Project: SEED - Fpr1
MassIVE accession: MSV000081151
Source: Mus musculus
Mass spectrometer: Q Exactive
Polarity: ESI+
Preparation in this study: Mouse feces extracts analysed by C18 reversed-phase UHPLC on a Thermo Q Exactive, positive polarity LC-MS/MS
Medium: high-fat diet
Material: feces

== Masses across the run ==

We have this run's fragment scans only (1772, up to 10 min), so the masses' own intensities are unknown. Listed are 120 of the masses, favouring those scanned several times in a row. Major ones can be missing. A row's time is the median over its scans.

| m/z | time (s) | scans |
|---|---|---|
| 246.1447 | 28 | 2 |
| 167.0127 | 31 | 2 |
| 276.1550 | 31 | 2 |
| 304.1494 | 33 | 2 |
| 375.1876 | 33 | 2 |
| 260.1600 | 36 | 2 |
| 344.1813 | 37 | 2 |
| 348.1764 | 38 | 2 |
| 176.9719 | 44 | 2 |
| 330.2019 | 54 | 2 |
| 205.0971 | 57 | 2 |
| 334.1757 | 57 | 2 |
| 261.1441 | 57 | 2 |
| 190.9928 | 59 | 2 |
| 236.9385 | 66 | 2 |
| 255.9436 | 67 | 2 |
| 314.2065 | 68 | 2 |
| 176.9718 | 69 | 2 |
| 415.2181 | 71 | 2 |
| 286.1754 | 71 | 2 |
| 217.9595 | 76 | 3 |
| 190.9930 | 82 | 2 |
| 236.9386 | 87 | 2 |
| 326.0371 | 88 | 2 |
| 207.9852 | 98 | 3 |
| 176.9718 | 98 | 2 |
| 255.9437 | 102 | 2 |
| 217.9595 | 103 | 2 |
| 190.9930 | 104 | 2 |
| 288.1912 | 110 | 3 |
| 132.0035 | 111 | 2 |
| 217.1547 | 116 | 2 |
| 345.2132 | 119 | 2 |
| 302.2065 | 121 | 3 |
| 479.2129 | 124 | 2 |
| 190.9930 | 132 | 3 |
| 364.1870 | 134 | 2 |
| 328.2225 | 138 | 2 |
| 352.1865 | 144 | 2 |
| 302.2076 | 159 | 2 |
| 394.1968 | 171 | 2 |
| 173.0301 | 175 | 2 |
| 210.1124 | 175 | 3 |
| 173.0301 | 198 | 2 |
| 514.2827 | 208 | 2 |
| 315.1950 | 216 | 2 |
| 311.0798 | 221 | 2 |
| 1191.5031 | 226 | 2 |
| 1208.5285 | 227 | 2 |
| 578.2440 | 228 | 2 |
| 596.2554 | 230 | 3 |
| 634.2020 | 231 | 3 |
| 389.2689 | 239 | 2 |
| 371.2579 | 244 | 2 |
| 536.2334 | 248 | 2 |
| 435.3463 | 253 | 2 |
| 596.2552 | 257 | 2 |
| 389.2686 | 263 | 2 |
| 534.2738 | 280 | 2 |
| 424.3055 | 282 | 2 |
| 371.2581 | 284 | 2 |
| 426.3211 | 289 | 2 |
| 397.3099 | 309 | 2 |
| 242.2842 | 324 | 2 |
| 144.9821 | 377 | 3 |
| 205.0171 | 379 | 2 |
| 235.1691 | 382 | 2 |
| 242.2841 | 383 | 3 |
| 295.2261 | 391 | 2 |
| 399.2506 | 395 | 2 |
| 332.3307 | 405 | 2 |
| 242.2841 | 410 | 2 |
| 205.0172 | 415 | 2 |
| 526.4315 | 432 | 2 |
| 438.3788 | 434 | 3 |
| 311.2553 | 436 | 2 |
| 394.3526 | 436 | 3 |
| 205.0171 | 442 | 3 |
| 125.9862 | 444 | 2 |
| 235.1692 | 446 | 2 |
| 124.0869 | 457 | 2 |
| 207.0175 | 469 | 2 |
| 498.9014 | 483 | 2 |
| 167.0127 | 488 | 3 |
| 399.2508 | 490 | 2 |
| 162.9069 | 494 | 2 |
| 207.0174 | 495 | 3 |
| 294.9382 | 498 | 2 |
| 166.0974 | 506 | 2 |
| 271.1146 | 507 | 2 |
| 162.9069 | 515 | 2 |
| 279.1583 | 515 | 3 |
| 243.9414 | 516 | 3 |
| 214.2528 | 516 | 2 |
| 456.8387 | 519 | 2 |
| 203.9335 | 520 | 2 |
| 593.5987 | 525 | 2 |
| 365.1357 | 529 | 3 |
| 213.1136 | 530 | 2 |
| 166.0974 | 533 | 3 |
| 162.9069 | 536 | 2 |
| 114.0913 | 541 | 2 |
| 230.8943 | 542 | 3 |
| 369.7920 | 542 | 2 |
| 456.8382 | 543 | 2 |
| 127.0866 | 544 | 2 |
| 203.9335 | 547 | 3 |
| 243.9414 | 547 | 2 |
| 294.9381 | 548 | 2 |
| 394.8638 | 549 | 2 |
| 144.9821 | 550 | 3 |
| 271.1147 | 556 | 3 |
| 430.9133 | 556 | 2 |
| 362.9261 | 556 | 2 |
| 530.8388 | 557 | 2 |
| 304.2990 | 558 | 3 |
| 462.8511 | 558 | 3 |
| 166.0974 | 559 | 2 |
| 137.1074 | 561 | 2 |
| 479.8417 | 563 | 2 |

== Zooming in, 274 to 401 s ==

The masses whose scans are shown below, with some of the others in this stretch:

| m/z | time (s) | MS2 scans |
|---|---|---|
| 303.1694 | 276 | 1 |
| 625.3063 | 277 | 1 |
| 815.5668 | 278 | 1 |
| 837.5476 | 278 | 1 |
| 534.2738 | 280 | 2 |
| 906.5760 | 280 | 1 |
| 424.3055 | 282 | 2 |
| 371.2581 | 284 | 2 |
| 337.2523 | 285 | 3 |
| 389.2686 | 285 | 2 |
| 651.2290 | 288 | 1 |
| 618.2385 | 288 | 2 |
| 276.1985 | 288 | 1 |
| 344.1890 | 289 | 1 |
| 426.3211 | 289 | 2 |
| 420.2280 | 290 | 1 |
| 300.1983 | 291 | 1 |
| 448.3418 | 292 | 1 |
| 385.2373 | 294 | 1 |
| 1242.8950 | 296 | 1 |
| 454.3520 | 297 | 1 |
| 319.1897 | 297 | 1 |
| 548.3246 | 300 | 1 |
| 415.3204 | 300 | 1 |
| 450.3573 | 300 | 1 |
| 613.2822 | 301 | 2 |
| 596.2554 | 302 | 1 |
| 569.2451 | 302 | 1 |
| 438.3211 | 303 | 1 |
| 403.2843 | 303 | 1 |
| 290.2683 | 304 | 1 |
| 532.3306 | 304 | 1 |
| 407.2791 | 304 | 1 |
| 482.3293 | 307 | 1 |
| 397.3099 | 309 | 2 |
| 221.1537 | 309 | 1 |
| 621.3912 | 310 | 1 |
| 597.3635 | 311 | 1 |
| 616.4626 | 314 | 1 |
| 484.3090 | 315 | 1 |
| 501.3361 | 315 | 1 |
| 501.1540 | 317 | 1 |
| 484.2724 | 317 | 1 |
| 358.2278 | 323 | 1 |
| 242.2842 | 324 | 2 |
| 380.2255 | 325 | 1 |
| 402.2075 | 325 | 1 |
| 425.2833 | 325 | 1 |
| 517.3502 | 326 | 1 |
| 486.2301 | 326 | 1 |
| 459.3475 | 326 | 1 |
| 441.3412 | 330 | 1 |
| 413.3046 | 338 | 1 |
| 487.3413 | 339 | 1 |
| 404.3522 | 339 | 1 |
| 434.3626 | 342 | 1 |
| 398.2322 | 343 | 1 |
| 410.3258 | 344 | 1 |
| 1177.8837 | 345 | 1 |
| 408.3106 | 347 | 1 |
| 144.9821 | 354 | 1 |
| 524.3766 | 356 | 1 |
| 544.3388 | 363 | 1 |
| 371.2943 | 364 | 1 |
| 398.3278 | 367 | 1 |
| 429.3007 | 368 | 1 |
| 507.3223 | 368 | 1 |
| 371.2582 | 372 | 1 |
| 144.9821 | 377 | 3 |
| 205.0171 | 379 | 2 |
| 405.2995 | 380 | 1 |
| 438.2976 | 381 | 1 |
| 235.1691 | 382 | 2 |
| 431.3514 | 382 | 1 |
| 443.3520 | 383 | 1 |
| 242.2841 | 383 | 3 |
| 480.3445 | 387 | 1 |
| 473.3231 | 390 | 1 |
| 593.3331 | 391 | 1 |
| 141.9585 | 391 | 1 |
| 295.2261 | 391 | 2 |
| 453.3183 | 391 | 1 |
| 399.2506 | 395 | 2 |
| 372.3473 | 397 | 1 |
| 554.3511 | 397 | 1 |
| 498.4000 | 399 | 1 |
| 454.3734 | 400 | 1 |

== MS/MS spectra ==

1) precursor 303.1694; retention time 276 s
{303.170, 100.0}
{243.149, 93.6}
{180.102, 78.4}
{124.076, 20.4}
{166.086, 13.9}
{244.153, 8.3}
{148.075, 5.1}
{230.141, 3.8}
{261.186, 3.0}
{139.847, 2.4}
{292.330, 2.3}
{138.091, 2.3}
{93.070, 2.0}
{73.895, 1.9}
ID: Likely formula C17H22N2O3 ([M+H]+, ion C17H23N2O3+). Confidence 0.91. Class: Tetrapyrroles and derivatives.
Structure candidates for C17H22N2O3 [M+H]+, most likely first:
- CCC1=C(C)C(=O)NC1=Cc1[nH]c(C)c(CCC(=O)O)c1C: 0.17
- CCC1=C(C)C(=O)NC1=Cc1[nH]c(C)c(CC(=O)OC)c1C: 0.04
- C=CC1=C(C)C(Cc2[nH]cc(CCC(=O)OC)c2C)NC1=O: 0.04
- other: 0.75
Fragment ions:
- m/z 124.076 C7H10NO+ loss of C10H13NO2
- m/z 148.075 C9H10NO+ loss of C8H13NO2
- m/z 166.086 C9H12NO2+ loss of C8H11NO
- m/z 180.102 C10H14NO2+ loss of C7H9NO
- m/z 243.149 C15H19N2O+ loss of C2H4O2
- m/z 303.170 C17H23N2O3+ (precursor)

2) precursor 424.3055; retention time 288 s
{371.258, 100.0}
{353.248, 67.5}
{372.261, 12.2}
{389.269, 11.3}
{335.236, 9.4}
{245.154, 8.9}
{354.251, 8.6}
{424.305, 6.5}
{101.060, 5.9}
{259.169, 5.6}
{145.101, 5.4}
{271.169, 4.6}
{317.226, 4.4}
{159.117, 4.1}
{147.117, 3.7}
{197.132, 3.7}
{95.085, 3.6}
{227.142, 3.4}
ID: Likely 3-Dehydrocholic acid, CC(CCC(=O)O)C1CCC2C3C(O)CC4CC(=O)CCC4(C)C3CC(O)C12C or a close isomer (C24H38O5, [M+NH4]+). Confidence 0.87. Class: Steroids and steroid derivatives.
Structure candidates for C24H38O5 [M+NH4]+, most likely first:
- 3-Dehydrocholic acid, CC(CCC(=O)O)C1CCC2C3C(O)CC4CC(=O)CCC4(C)C3CC(O)C12C: 0.39
- other: 0.61
Fragment ions:
- m/z 101.060 C5H9O2+
- m/z 145.101 C11H13+
- m/z 159.117 C12H15+
- m/z 335.236 C24H31O+
- m/z 353.248 C24H33O2+
- m/z 371.258 C24H35O3+ loss of 2 H2O + NH3
- m/z 389.269 C24H37O4+ loss of H2O + NH3
- m/z 424.305 C24H42NO5+ (precursor)

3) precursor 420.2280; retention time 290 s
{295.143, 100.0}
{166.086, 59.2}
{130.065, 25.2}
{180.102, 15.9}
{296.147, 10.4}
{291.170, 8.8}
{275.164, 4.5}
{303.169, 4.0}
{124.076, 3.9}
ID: Tentative composition C25H30N3O3+. Confidence 0.61.
Fragment ions:
- m/z 130.065 C9H8N+
- m/z 166.086 C9H12NO2+
- m/z 180.102 C10H14NO2+
- m/z 275.164 C17H23O3+ loss of C8H7N3
- m/z 291.170 C16H23N2O3+ loss of C9H7N
- m/z 295.143 C18H19N2O2+ loss of C7H11NO

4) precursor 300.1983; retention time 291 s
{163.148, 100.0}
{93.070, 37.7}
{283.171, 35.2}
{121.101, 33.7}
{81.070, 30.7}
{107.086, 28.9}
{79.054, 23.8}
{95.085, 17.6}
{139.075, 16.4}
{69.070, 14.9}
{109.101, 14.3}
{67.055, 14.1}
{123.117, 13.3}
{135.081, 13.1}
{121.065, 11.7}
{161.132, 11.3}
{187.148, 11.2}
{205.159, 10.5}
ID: The ion is C16H30NO2S+. Confidence 0.93.
Fragment ions:
- m/z 67.055 C5H7+
- m/z 69.070 C5H9+
- m/z 79.054 C6H7+
- m/z 81.070 C6H9+
- m/z 93.070 C7H9+
- m/z 95.085 C7H11+
- m/z 107.086 C8H11+ loss of C8H19NO2S
- m/z 109.101 C8H13+ loss of C8H17NO2S
- m/z 121.065 C8H9O+
- m/z 121.101 C9H13+ loss of C7H17NO2S
- m/z 123.117 C9H15+ loss of C7H15NO2S
- m/z 135.081 C9H11O+
- m/z 139.075 C8H11O2+ loss of C8H19NS
- m/z 161.132 C12H17+
- m/z 163.148 C12H19+ loss of C4H11NO2S
- m/z 187.148 C14H19+
- m/z 205.159 C14H21O+
- m/z 283.171 C16H27O2S+ loss of NH3

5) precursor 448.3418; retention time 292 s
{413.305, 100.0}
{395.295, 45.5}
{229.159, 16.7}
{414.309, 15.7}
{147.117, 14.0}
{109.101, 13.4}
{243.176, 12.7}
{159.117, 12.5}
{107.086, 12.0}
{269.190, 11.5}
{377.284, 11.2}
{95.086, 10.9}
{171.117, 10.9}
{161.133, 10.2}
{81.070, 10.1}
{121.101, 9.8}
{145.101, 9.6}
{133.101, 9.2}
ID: The ion is C27H46NO4+. Confidence 0.98. Class: Steroids and steroid derivatives.
Fragment ions:
- m/z 81.070 C6H9+
- m/z 95.086 C7H11+
- m/z 107.086 C8H11+
- m/z 109.101 C8H13+
- m/z 121.101 C9H13+
- m/z 133.101 C10H13+
- m/z 145.101 C11H13+
- m/z 147.117 C11H15+
- m/z 159.117 C12H15+
- m/z 161.133 C12H17+
- m/z 171.117 C13H15+
- m/z 229.159 C16H21O+
- m/z 377.284 C27H37O+
- m/z 395.295 C27H39O2+ loss of 2 H2O + NH3
- m/z 413.305 C27H41O3+ loss of H2O + NH3

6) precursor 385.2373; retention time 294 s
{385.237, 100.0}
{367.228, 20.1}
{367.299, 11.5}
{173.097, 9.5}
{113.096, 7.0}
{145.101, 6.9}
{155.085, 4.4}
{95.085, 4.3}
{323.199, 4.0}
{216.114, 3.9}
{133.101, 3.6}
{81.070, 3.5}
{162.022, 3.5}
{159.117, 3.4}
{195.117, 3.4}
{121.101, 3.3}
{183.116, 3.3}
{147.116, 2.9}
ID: The ion is C24H33O4+. Confidence 0.98.
Fragment ions:
- m/z 81.070 C6H9+
- m/z 95.085 C7H11+
- m/z 113.096 C7H13O+
- m/z 121.101 C9H13+
- m/z 133.101 C10H13+
- m/z 145.101 C11H13+
- m/z 147.116 C11H15+
- m/z 155.085 C12H11+
- m/z 159.117 C12H15+
- m/z 173.097 C12H13O+
- m/z 183.116 C14H15+
- m/z 195.117 C15H15+ loss of C9H18O4
- m/z 216.114 C14H16O2+•
- m/z 367.228 C24H31O3+ loss of H2O
- m/z 385.237 C24H33O4+ (precursor)

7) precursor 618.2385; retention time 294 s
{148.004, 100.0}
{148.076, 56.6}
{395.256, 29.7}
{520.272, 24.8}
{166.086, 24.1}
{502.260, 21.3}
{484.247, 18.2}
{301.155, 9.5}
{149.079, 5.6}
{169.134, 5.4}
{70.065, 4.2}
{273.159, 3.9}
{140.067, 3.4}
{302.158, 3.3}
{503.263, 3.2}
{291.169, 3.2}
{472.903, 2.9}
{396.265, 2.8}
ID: Tentative composition C26H45NNaO10S2+. Confidence 0.65.
Fragment ions:
- m/z 70.065 C4H8N+
- m/z 148.076 C9H10NO+
- m/z 166.086 C9H12NO2+
- m/z 502.260 C25H42O8S+•
- m/z 520.272 C26H43NNaO6S+ loss of H2O4S

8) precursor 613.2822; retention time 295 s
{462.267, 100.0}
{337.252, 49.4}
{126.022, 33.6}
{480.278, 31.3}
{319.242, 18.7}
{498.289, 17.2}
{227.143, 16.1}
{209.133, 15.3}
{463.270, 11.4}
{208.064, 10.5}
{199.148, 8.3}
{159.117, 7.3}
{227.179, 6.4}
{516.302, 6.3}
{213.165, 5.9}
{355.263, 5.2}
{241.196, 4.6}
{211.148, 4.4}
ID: The ion is C26H49N2O10S2+.

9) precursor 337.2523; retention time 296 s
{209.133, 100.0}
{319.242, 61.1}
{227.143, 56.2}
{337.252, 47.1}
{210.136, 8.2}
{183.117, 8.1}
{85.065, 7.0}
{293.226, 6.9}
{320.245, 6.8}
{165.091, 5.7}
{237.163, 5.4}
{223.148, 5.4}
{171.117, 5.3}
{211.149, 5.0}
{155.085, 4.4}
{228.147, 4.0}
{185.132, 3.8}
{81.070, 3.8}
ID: Tentative composition C24H33O+. Confidence 0.84.
Fragment ions:
- m/z 85.065 C5H9O+
- m/z 155.085 C12H11+ loss of C12H22O
- m/z 171.117 C13H15+ loss of C11H18O
- m/z 183.117 C14H15+ loss of C10H18O
- m/z 209.133 C16H17+ loss of C8H16O
- m/z 211.149 C16H19+ loss of C8H14O
- m/z 223.148 C17H19+ loss of C7H14O
- m/z 227.143 C16H19O+ loss of C8H14
- m/z 237.163 C18H21+ loss of C6H12O
- m/z 293.226 C22H29+ loss of C2H4O
- m/z 319.242 C24H31+ loss of H2O
- m/z 337.252 C24H33O+ (precursor)

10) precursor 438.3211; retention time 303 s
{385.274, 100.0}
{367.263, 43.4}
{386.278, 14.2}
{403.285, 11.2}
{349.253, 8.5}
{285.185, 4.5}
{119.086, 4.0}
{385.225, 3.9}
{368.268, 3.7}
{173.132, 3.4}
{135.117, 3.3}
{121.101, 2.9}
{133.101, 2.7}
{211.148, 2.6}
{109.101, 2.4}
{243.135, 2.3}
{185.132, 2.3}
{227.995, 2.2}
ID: Likely formula C25H40O5 ([M+NH4]+, ion C25H44NO5+). Confidence 0.96. Class: Steroids and steroid derivatives.
Structure candidates for C25H40O5 [M+NH4]+, most likely first:
- CC(CCC(=O)O)C1CCC2C1(C)C(O)CC1C3(C)CCC(=O)CC3CC(O)C12C: 0.06
- CC(CCC(=O)O)C1CCC2C3C(O)CC4CC(O)CCC4(C)C3(C)CC(=O)C12C: 0.04
- CC(CCC(=O)O)C1CCC2C3C(O)CC4CC(O)CCC4(C)C3CC3OC3C12C: 0.03
- other: 0.87
Fragment ions:
- m/z 119.086 C9H11+
- m/z 349.253 C25H33O+
- m/z 367.263 C25H35O2+
- m/z 385.274 C25H37O3+ loss of 2 H2O + NH3
- m/z 403.285 C25H39O4+ loss of H2O + NH3

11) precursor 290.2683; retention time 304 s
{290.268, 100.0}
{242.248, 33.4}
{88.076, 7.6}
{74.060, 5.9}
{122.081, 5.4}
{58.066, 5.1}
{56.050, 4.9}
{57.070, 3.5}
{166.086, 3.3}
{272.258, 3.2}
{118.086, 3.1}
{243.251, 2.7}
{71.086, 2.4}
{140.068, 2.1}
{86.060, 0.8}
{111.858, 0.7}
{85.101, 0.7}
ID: The ion is C16H36NO3+. Confidence 0.99. Class: Organonitrogen compounds.
Fragment ions:
- m/z 56.050 C3H6N+
- m/z 57.070 C4H9+
- m/z 58.066 C3H8N+
- m/z 71.086 C5H11+
- m/z 74.060 C3H8NO+
- m/z 88.076 C4H10NO+
- m/z 118.086 C5H12NO2+ loss of C11H24O
- m/z 122.081 C4H12NO3+ loss of C12H24
- m/z 242.248 C15H32NO+ loss of CH4O2
- m/z 272.258 C16H34NO2+ loss of H2O
- m/z 290.268 C16H36NO3+ (precursor)

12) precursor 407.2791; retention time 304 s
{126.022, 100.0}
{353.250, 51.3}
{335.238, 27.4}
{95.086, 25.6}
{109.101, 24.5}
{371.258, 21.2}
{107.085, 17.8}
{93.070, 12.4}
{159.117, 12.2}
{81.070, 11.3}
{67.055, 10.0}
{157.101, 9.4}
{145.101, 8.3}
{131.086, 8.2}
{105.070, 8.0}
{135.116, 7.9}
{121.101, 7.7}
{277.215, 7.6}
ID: Likely formula C24H38O5 ([M+H]+, ion C24H39O5+). Confidence 0.91. Class: Steroids and steroid derivatives.
Fragment ions:
- m/z 67.055 C5H7+
- m/z 81.070 C6H9+
- m/z 93.070 C7H9+
- m/z 95.086 C7H11+
- m/z 105.070 C8H9+
- m/z 107.085 C8H11+
- m/z 109.101 C8H13+
- m/z 121.101 C9H13+
- m/z 131.086 C10H11+
- m/z 135.116 C10H15+
- m/z 145.101 C11H13+
- m/z 157.101 C12H13+
- m/z 159.117 C12H15+
- m/z 335.238 C24H31O+
- m/z 371.258 C24H35O3+ loss of 2 H2O

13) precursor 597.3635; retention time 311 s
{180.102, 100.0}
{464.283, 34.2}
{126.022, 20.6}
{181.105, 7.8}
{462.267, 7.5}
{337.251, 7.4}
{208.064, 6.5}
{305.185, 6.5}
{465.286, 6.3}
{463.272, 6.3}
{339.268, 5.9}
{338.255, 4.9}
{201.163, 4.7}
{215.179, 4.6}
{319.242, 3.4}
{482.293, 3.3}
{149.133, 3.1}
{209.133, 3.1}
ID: Tentatively Stercobilinogen, CCC1C(=O)NC(Cc2[nH]c(Cc3[nH]c(CC4NC(=O)C(C)C4CC)c(C)c3CCC(=O)O)c(CCC(=O)O)c2C)C1C (C33H48N4O6, [M+H]+). This ion alone may not settle the call. Confidence 0.68.
Fragment ions:
- m/z 180.102 C10H14NO2+
- m/z 201.163 C15H21+
- m/z 215.179 C16H23+
- m/z 305.185 C17H25N2O3+
- m/z 339.268 C24H35O+
- m/z 464.283 C32H36N2O+•

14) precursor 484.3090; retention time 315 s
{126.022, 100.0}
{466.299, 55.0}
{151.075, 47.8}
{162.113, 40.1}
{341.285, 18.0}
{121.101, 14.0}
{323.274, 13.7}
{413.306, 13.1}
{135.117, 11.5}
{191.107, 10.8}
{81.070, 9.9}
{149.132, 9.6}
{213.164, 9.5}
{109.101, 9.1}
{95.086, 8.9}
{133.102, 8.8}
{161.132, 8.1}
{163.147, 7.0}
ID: Tentative: Taurolithocholic acid (C26H45NO5S, [M+H]+), O=S(=O)(O)CCNC(=O)CCC(C)C1CCC2C3CCC4CC(O)CCC4(C)C3CCC12C, or a close isomer. Belongs to Lipids and lipid-like molecules / Steroids and steroid derivatives.
Fragment ions:
- m/z 81.070 C6H9+
- m/z 95.086 C7H11+
- m/z 109.101 C8H13+
- m/z 121.101 C9H13+
- m/z 126.022 C2H8NO3S+
- m/z 133.102 C10H13+
- m/z 135.117 C10H15+
- m/z 149.132 C11H17+
- m/z 161.132 C12H17+
- m/z 213.164 C16H21+
- m/z 323.274 C24H35+
- m/z 341.285 C24H37O+
- m/z 466.299 C26H44NO4S+ loss of H2O

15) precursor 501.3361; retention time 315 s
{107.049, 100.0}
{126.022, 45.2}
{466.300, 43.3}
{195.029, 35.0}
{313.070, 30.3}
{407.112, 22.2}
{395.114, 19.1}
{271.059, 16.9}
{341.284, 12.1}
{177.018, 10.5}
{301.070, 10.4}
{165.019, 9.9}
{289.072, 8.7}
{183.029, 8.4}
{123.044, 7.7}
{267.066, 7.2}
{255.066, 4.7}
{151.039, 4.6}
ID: Comes out with scan 14, and together they fit one molecule, C26H45NO5S, as [M+H]+ there and [M+NH4]+ here. [M+NH4]+ of C26H45NO5S: Taurolithocholic acid, CC(CCC(=O)NCCS(=O)(=O)O)C1CCC2C3CCC4CC(O)CCC4(C)C3CCC12C, or an isomer much like it. Confidence 0.91.
Structure candidates for C26H45NO5S [M+NH4]+, most likely first:
- Taurolithocholic acid, CC(CCC(=O)NCCS(=O)(=O)O)C1CCC2C3CCC4CC(O)CCC4(C)C3CCC12C: 0.22
- CC(CCC(=O)NCCS(=O)(=O)O)C1CCC2C3CCC4CC(O)CCC4(C)C3CC(C)C12: 0.04
- other: 0.74
Fragment ions:
- m/z 107.049 C7H7O+
- m/z 123.044 C7H7O2+
- m/z 126.022 C2H8NO3S+
- m/z 151.039 C8H7O3+
- m/z 165.019 C8H5O4+
- m/z 177.018 C9H5O4+
- m/z 183.029 C8H7O5+
- m/z 195.029 C9H7O5+
- m/z 341.284 C24H37O+
- m/z 466.300 C26H44NO4S+ loss of H2O + NH3

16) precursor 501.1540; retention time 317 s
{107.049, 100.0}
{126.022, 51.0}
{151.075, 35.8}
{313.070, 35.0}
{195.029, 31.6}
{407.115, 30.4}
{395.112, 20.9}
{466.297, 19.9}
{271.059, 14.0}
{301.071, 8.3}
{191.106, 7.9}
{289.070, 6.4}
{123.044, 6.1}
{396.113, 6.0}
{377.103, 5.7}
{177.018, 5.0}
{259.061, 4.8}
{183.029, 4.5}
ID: Likely formula C29H24O8 ([M+H]+, ion C29H25O8+). Confidence 0.91.
Structure candidates for C29H24O8 [M+H]+, most likely first:
- gericudranin D, O=C1c2c(O)c(Cc3ccc(O)cc3)c(O)c(Cc3ccc(O)cc3)c2OC(c2ccc(O)cc2)C1O: 0.13
- other: 0.87
Fragment ions:
- m/z 107.049 C7H7O+
- m/z 123.044 C7H7O2+
- m/z 151.075 C9H11O2+
- m/z 177.018 C9H5O4+
- m/z 183.029 C8H7O5+
- m/z 191.106 C12H15O2+
- m/z 195.029 C9H7O5+
- m/z 259.061 C14H11O5+
- m/z 271.059 C15H11O5+
- m/z 289.070 C15H13O6+
- m/z 301.071 C16H13O6+
- m/z 313.070 C17H13O6+ loss of C12H12O2
- m/z 377.103 C22H17O6+ loss of C7H8O2
- m/z 395.112 C22H19O7+ loss of C7H6O

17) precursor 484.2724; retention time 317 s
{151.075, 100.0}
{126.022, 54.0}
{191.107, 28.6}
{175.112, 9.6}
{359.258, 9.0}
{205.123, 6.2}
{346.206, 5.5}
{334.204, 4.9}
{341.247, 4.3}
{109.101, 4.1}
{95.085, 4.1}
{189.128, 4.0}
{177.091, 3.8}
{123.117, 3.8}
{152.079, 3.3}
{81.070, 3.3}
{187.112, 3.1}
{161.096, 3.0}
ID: The ion is C25H42NO6S+. Confidence 1.00. Class: Prenol lipids.
Fragment ions:
- m/z 95.085 C7H11+
- m/z 109.101 C8H13+
- m/z 126.022 C2H8NO3S+
- m/z 151.075 C9H11O2+
- m/z 175.112 C12H15O+
- m/z 189.128 C13H17O+
- m/z 191.107 C12H15O2+
- m/z 205.123 C13H17O2+
- m/z 334.204 C16H32NO4S+ loss of C9H10O2
- m/z 341.247 C23H33O2+
- m/z 346.206 C17H32NO4S+ loss of C8H10O2
- m/z 359.258 C23H35O3+ loss of C2H7NO3S

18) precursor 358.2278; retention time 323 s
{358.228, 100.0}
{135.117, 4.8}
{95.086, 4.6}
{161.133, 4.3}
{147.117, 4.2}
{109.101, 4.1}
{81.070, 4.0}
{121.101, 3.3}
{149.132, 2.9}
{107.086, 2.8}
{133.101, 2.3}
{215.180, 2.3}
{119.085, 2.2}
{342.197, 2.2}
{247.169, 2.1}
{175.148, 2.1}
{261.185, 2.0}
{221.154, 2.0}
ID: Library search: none. Formula candidates: C24H28N3+, score 0.41. Low-mass fragments fit 161.133 C12H17+, 149.132 C11H17+, 147.117 C11H15+, 135.117 C10H15+, 133.101 C10H13+, 121.101 C9H13+, 119.085 C9H11+, 109.101 C8H13+, 107.086 C8H11+, 95.086 C7H11+, 81.070 C6H9+.

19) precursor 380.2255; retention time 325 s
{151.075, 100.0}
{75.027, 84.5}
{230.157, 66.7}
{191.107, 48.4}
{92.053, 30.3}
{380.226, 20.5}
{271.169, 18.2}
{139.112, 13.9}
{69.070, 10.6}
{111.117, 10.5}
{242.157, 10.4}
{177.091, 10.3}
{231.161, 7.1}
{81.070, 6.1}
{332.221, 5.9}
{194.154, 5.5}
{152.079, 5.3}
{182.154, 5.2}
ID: The ion is C21H34NO3S+. Confidence 1.00.
Fragment ions:
- m/z 69.070 C5H9+
- m/z 75.027 C3H7S+
- m/z 81.070 C6H9+
- m/z 92.053 C3H10NS+
- m/z 111.117 C8H15+
- m/z 139.112 C9H15O+
- m/z 151.075 C9H11O2+
- m/z 177.091 C11H13O2+
- m/z 182.154 C11H20NO+ loss of C10H14O2S
- m/z 191.107 C12H15O2+ loss of C9H19NOS
- m/z 194.154 C12H20NO+ loss of C9H14O2S
- m/z 230.157 C12H24NOS+ loss of C9H10O2
- m/z 242.157 C13H24NOS+ loss of C8H10O2
- m/z 271.169 C18H23O2+
- m/z 332.221 C20H30NO3+ loss of CH4S
- m/z 380.226 C21H34NO3S+ (precursor)

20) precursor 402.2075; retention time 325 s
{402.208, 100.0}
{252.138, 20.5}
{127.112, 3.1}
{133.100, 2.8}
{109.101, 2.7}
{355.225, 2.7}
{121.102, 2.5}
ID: Likely formula C21H33NO3S ([M+Na]+, ion C21H33NNaO3S+). Confidence 0.93. Class: Benzopyrans. This ion alone may not settle the call.
Fragment ions:
- m/z 109.101 C8H13+
- m/z 121.102 C9H13+
- m/z 127.112 C8H15O+
- m/z 133.100 C10H13+
- m/z 252.138 C12H23NNaOS+ loss of C9H10O2
- m/z 355.225 C21H32NaO3+ loss of HNS
- m/z 402.208 C21H33NNaO3S+ (precursor)

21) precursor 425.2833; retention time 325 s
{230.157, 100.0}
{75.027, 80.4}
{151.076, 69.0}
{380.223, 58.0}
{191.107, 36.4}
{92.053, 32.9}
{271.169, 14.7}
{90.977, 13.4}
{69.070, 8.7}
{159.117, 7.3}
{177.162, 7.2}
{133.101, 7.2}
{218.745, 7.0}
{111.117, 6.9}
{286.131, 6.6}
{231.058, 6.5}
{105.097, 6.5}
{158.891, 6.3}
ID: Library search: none. Formula candidates: C23H41N2O3S+, score 0.47. Low-mass fragments fit 159.117 C12H15+, 151.076 C9H11O2+, 133.101 C10H13+, 111.117 C8H15+, 69.070 C5H9+.

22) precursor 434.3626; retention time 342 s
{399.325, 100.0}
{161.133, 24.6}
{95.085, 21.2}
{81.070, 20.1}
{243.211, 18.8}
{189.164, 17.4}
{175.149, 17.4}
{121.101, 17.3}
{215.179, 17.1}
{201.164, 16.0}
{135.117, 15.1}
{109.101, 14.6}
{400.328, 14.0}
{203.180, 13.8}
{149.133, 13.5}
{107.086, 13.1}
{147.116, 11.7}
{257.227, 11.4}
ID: The ion is C27H48NO3+. Confidence 1.00. Class: Steroids and steroid derivatives.
Fragment ions:
- m/z 81.070 C6H9+
- m/z 95.085 C7H11+
- m/z 107.086 C8H11+
- m/z 109.101 C8H13+
- m/z 121.101 C9H13+
- m/z 135.117 C10H15+
- m/z 147.116 C11H15+
- m/z 149.133 C11H17+
- m/z 161.133 C12H17+
- m/z 175.149 C13H19+
- m/z 189.164 C14H21+
- m/z 201.164 C15H21+
- m/z 203.180 C15H23+
- m/z 215.179 C16H23+
- m/z 243.211 C18H27+ loss of C9H21NO3
- m/z 257.227 C19H29+ loss of C8H19NO3
- m/z 399.325 C27H43O2+ loss of H2O + NH3

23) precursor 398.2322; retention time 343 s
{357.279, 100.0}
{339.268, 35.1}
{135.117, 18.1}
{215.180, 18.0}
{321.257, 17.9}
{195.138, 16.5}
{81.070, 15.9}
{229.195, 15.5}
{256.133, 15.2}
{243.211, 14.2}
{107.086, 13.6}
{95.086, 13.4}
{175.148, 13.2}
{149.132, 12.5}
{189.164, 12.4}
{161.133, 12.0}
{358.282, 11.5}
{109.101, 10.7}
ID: Tentative composition C24H32NO4+. The call may need more than this one scan. Confidence 0.74.
Fragment ions:
- m/z 81.070 C6H9+
- m/z 95.086 C7H11+
- m/z 107.086 C8H11+
- m/z 109.101 C8H13+
- m/z 135.117 C10H15+
- m/z 149.132 C11H17+
- m/z 161.133 C12H17+
- m/z 175.148 C13H19+
- m/z 189.164 C14H21+
- m/z 195.138 C12H19O2+
- m/z 215.180 C16H23+ loss of C8H9NO4
- m/z 229.195 C17H25+ loss of C7H7NO4
- m/z 243.211 C18H27+ loss of C6H5NO4
- m/z 256.133 C16H18NO2+ loss of C8H14O2

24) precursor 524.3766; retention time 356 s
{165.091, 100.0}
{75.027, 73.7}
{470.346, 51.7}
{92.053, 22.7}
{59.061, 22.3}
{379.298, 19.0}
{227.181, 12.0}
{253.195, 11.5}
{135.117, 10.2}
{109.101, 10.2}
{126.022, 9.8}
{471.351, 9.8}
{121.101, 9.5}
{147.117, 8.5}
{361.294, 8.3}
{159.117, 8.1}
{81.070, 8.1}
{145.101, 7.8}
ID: Likely formula C30H53NO4S ([M+H]+, ion C30H54NO4S+). Confidence 0.95. Class: Steroids and steroid derivatives.
Structure candidates for C30H53NO4S [M+H]+, most likely first:
- CSCCNC(=O)C(C)CCCC(C)C1CCC2C3C(O)CC4CC(O)CCC4(C)C3CC(O)C12C (in silico): 0.15
- other: 0.85
Fragment ions:
- m/z 75.027 C3H7S+
- m/z 81.070 C6H9+
- m/z 92.053 C3H10NS+
- m/z 109.101 C8H13+
- m/z 121.101 C9H13+
- m/z 126.022 C2H8NO3S+
- m/z 135.117 C10H15+
- m/z 145.101 C11H13+
- m/z 147.117 C11H15+
- m/z 159.117 C12H15+
- m/z 165.091 C10H13O2+
- m/z 253.195 C19H25+
- m/z 361.294 C24H41S+ loss of C6H13NO4
- m/z 470.346 C30H48NOS+ loss of 3 H2O

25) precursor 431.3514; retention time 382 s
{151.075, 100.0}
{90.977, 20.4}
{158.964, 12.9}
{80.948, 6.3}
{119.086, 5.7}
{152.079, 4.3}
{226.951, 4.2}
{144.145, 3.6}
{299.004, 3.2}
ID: Tentative composition C28H47O3+. Confidence 0.51.
Structure candidates for C28H46O3 [M+H]+, most likely first:
- Cc1c(O)cc2c(c1C)OC(C)(CCCC(C)CCCC(C)CCCC(C)C)CC2=O: 0.06
- Cc1c(O)cc2c(c1C)OC(C)(CCCC(C)CCCC(C)CCC1OC1(C)C)CC2 (in silico): 0.04
- Cc1c(O)cc2c(c1C)OC(C)(CCCC(C)CCCC(C)CCCC(C)C=O)CC2 (in silico): 0.03
- other: 0.87
Fragment ions:
- m/z 119.086 C9H11+
- m/z 151.075 C9H11O2+

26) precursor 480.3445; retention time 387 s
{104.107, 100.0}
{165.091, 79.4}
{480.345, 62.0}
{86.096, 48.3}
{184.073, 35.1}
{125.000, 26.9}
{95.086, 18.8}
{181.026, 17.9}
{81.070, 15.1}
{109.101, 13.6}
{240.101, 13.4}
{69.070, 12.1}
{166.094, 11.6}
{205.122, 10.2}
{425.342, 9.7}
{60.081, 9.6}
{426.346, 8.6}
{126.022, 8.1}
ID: Likely formula C24H50NO6P ([M+H]+, ion C24H51NO6P+). Confidence 0.97. Class: Glycerophospholipids.
Fragment ions:
- m/z 60.081 C3H10N+
- m/z 69.070 C5H9+
- m/z 81.070 C6H9+
- m/z 86.096 C5H12N+
- m/z 95.086 C7H11+
- m/z 104.107 C5H14NO+
- m/z 109.101 C8H13+
- m/z 125.000 C2H6O4P+
- m/z 165.091 C10H13O2+
- m/z 181.026 C5H10O5P+
- m/z 184.073 C5H15NO4P+
- m/z 205.122 C13H17O2+
- m/z 480.345 C24H51NO6P+ (precursor)

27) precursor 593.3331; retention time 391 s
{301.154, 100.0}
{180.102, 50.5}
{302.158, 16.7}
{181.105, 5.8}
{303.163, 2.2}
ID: The ion is C33H45N4O6+. Confidence 1.00. Class: Tetrapyrroles and derivatives.
Fragment ions:
- m/z 180.102 C10H14NO2+
- m/z 301.154 C17H21N2O3+

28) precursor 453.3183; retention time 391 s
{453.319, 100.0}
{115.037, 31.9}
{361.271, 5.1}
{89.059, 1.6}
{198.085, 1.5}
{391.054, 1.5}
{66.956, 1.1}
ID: Likely formula C24H46O6 ([M+Na]+, ion C24H46NaO6+). Confidence 0.95.
Fragment ions:
- m/z 115.037 C3H8NaO3+
- m/z 361.271 C21H38NaO3+ loss of C3H8O3
- m/z 453.319 C24H46NaO6+ (precursor)

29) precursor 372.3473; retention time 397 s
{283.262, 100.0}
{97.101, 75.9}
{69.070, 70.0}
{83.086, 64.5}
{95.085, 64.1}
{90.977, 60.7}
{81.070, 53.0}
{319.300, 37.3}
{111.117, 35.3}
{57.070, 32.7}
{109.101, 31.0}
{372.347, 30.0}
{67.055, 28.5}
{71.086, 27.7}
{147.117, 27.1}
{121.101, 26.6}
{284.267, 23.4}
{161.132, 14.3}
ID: Likely formula C22H42O3 ([M+NH4]+, ion C22H46NO3+). Confidence 0.71.
Structure candidates for C22H42O3 [M+NH4]+, most likely first:
- 6-heptadecyl-4-hydroxyoxan-2-one, CCCCCCCCCCCCCCCCCC1CC(O)CC(=O)O1: 0.10
- other: 0.90
Fragment ions:
- m/z 57.070 C4H9+
- m/z 67.055 C5H7+
- m/z 69.070 C5H9+
- m/z 71.086 C5H11+
- m/z 81.070 C6H9+
- m/z 83.086 C6H11+
- m/z 95.085 C7H11+
- m/z 97.101 C7H13+
- m/z 109.101 C8H13+
- m/z 111.117 C8H15+
- m/z 121.101 C9H13+
- m/z 147.117 C11H15+
- m/z 161.132 C12H17+
- m/z 283.262 C18H35O2+ loss of C4H11NO
- m/z 319.300 C22H39O+ loss of 2 H2O + NH3
- m/z 372.347 C22H46NO3+ (precursor)

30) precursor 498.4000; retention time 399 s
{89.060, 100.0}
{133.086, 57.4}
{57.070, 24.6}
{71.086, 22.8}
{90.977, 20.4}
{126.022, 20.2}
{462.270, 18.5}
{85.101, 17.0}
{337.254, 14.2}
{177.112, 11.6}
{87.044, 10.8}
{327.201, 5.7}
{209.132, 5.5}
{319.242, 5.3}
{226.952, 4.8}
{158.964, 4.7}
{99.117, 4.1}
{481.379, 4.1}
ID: Likely formula C25H52O8 ([M+NH4]+, ion C25H56NO8+). Confidence 0.94. Class: Organooxygen compounds.
Structure candidates for C25H52O8 [M+NH4]+, most likely first:
- CCCCCCCCCCCOCCOCCOCCOCCOCCOCCOCCO: 0.47
- other: 0.53
Fragment ions:
- m/z 57.070 C4H9+
- m/z 71.086 C5H11+
- m/z 85.101 C6H13+
- m/z 87.044 C4H7O2+
- m/z 89.060 C4H9O2+
- m/z 99.117 C7H15+
- m/z 133.086 C6H13O3+
- m/z 177.112 C8H17O4+
- m/z 209.132 C16H17+
- m/z 327.201 C14H31O8+ loss of C11H25N

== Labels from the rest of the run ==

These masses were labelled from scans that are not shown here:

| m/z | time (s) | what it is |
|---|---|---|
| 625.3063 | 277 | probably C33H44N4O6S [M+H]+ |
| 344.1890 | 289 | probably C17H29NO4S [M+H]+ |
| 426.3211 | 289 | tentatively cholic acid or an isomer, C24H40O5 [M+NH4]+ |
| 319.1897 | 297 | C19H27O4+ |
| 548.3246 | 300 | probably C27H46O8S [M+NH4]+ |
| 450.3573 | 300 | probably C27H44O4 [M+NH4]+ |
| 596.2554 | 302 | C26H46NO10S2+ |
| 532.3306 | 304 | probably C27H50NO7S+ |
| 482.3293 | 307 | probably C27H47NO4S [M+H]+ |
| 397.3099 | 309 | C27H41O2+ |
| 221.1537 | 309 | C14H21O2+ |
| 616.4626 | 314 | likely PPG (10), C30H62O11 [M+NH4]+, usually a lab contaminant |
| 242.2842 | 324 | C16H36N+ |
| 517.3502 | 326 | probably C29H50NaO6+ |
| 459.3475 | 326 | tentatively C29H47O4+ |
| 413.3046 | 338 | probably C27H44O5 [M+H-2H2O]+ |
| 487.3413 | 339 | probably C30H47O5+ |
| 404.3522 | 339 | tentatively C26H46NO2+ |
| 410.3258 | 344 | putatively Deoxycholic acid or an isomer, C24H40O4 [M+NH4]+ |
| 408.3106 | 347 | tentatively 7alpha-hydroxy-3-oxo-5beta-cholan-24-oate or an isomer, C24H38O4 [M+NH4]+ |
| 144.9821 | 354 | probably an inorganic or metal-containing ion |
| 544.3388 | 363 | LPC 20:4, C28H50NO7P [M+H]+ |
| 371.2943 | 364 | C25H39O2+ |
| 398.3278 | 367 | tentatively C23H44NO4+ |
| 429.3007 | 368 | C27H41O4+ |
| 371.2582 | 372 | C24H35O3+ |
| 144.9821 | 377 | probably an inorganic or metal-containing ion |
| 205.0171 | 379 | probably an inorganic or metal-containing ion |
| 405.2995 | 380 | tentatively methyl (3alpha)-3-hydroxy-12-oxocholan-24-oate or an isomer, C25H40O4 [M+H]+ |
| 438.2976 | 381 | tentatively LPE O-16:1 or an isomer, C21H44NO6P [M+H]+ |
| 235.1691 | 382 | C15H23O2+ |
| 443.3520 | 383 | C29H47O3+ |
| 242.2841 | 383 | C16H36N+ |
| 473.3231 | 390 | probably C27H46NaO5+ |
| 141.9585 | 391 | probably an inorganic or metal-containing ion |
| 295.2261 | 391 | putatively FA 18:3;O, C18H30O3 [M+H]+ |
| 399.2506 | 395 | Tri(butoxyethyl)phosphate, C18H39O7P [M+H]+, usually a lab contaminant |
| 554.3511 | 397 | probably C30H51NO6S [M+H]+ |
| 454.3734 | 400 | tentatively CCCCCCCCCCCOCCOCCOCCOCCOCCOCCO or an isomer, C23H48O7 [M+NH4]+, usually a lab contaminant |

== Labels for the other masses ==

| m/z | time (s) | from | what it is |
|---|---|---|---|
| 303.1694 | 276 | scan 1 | probably C17H22N2O3 [M+H]+ |
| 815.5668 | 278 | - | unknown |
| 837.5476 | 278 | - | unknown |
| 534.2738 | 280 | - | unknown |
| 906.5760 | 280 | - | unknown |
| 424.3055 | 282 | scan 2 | likely 3-Dehydrocholic acid or an isomer, C24H38O5 [M+NH4]+ |
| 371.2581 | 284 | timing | probably [M+H-2H2O]+ of the molecule that gives 424.3055 (likely 3-Dehydrocholic acid or an isomer) |
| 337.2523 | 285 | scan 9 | tentatively C24H33O+ |
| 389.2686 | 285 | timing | probably [M+H-H2O]+ of the molecule that gives 424.3055 (likely 3-Dehydrocholic acid or an isomer) |
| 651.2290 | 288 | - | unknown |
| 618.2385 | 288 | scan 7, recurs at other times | tentatively C26H45NNaO10S2+ (perhaps background, or a peak's tail) |
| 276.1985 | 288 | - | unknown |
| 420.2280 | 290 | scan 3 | tentatively C25H30N3O3+ |
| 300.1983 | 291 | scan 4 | C16H30NO2S+ |
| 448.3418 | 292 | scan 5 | C27H46NO4+ |
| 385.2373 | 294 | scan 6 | C24H33O4+ |
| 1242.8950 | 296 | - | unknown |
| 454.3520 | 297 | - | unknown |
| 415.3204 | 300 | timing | probably [M+H-H2O]+ of the molecule that gives 450.3573 (C27H44O4) |
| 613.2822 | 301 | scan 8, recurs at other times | probably C26H49N2O10S2+ (perhaps background, or a peak's tail) |
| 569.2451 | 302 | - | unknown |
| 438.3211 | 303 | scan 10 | probably C25H40O5 [M+NH4]+ |
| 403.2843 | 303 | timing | probably [M+H-H2O]+ of the molecule that gives 438.3211 (C25H40O5) |
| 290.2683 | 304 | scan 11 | C16H36NO3+ |
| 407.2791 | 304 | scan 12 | probably C24H38O5 [M+H]+ |
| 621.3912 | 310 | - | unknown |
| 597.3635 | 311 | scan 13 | tentatively Stercobilinogen, C33H48N4O6 [M+H]+ |
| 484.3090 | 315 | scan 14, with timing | probably [M+H]+ of the molecule that gives 501.3361 (Taurolithocholic acid or an isomer) |
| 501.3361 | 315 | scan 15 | Taurolithocholic acid or an isomer, C26H45NO5S [M+NH4]+ |
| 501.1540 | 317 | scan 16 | probably C29H24O8 [M+H]+ |
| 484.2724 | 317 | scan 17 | C25H42NO6S+ |
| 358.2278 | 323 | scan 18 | unknown |
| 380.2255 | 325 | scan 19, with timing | probably [M+H]+ of the molecule that gives 402.2075 (C21H33NO3S) |
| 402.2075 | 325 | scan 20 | probably C21H33NO3S [M+Na]+ |
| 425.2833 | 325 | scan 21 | unknown |
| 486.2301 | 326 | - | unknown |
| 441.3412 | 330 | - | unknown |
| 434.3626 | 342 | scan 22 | C27H48NO3+ |
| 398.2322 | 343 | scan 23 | tentatively C24H32NO4+ |
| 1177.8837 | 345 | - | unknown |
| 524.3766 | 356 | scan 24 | probably C30H53NO4S [M+H]+ |
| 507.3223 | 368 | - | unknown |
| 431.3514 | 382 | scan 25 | tentatively C28H47O3+ |
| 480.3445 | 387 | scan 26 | probably C24H50NO6P [M+H]+ |
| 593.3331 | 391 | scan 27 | C33H45N4O6+ |
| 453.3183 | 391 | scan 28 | probably C24H46O6 [M+Na]+ |
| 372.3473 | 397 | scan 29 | probably C22H42O3 [M+NH4]+ |
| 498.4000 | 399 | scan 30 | probably C25H52O8 [M+NH4]+ |

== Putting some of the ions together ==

- At 282 s, 3 masses probably come from one molecule, likely 3-Dehydrocholic acid or an isomer (C24H38O5): 424.3055 [M+NH4]+, 389.2686 [M+H-H2O]+ and 371.2581 [M+H-2H2O]+.
- At 300 s, 2 masses probably come from one molecule, C27H44O4: 450.3573 [M+NH4]+ and 415.3204 [M+H-H2O]+.
- At 303 s, 2 masses probably come from one molecule, C25H40O5: 438.3211 [M+NH4]+ and 403.2843 [M+H-H2O]+.
- At 315 s, 2 masses probably come from one molecule, Taurolithocholic acid or an isomer (C26H45NO5S): 501.3361 [M+NH4]+ and 484.3090 [M+H]+.
- At 325 s, 2 masses probably come from one molecule, C21H33NO3S: 402.2075 [M+Na]+ and 380.2255 [M+H]+.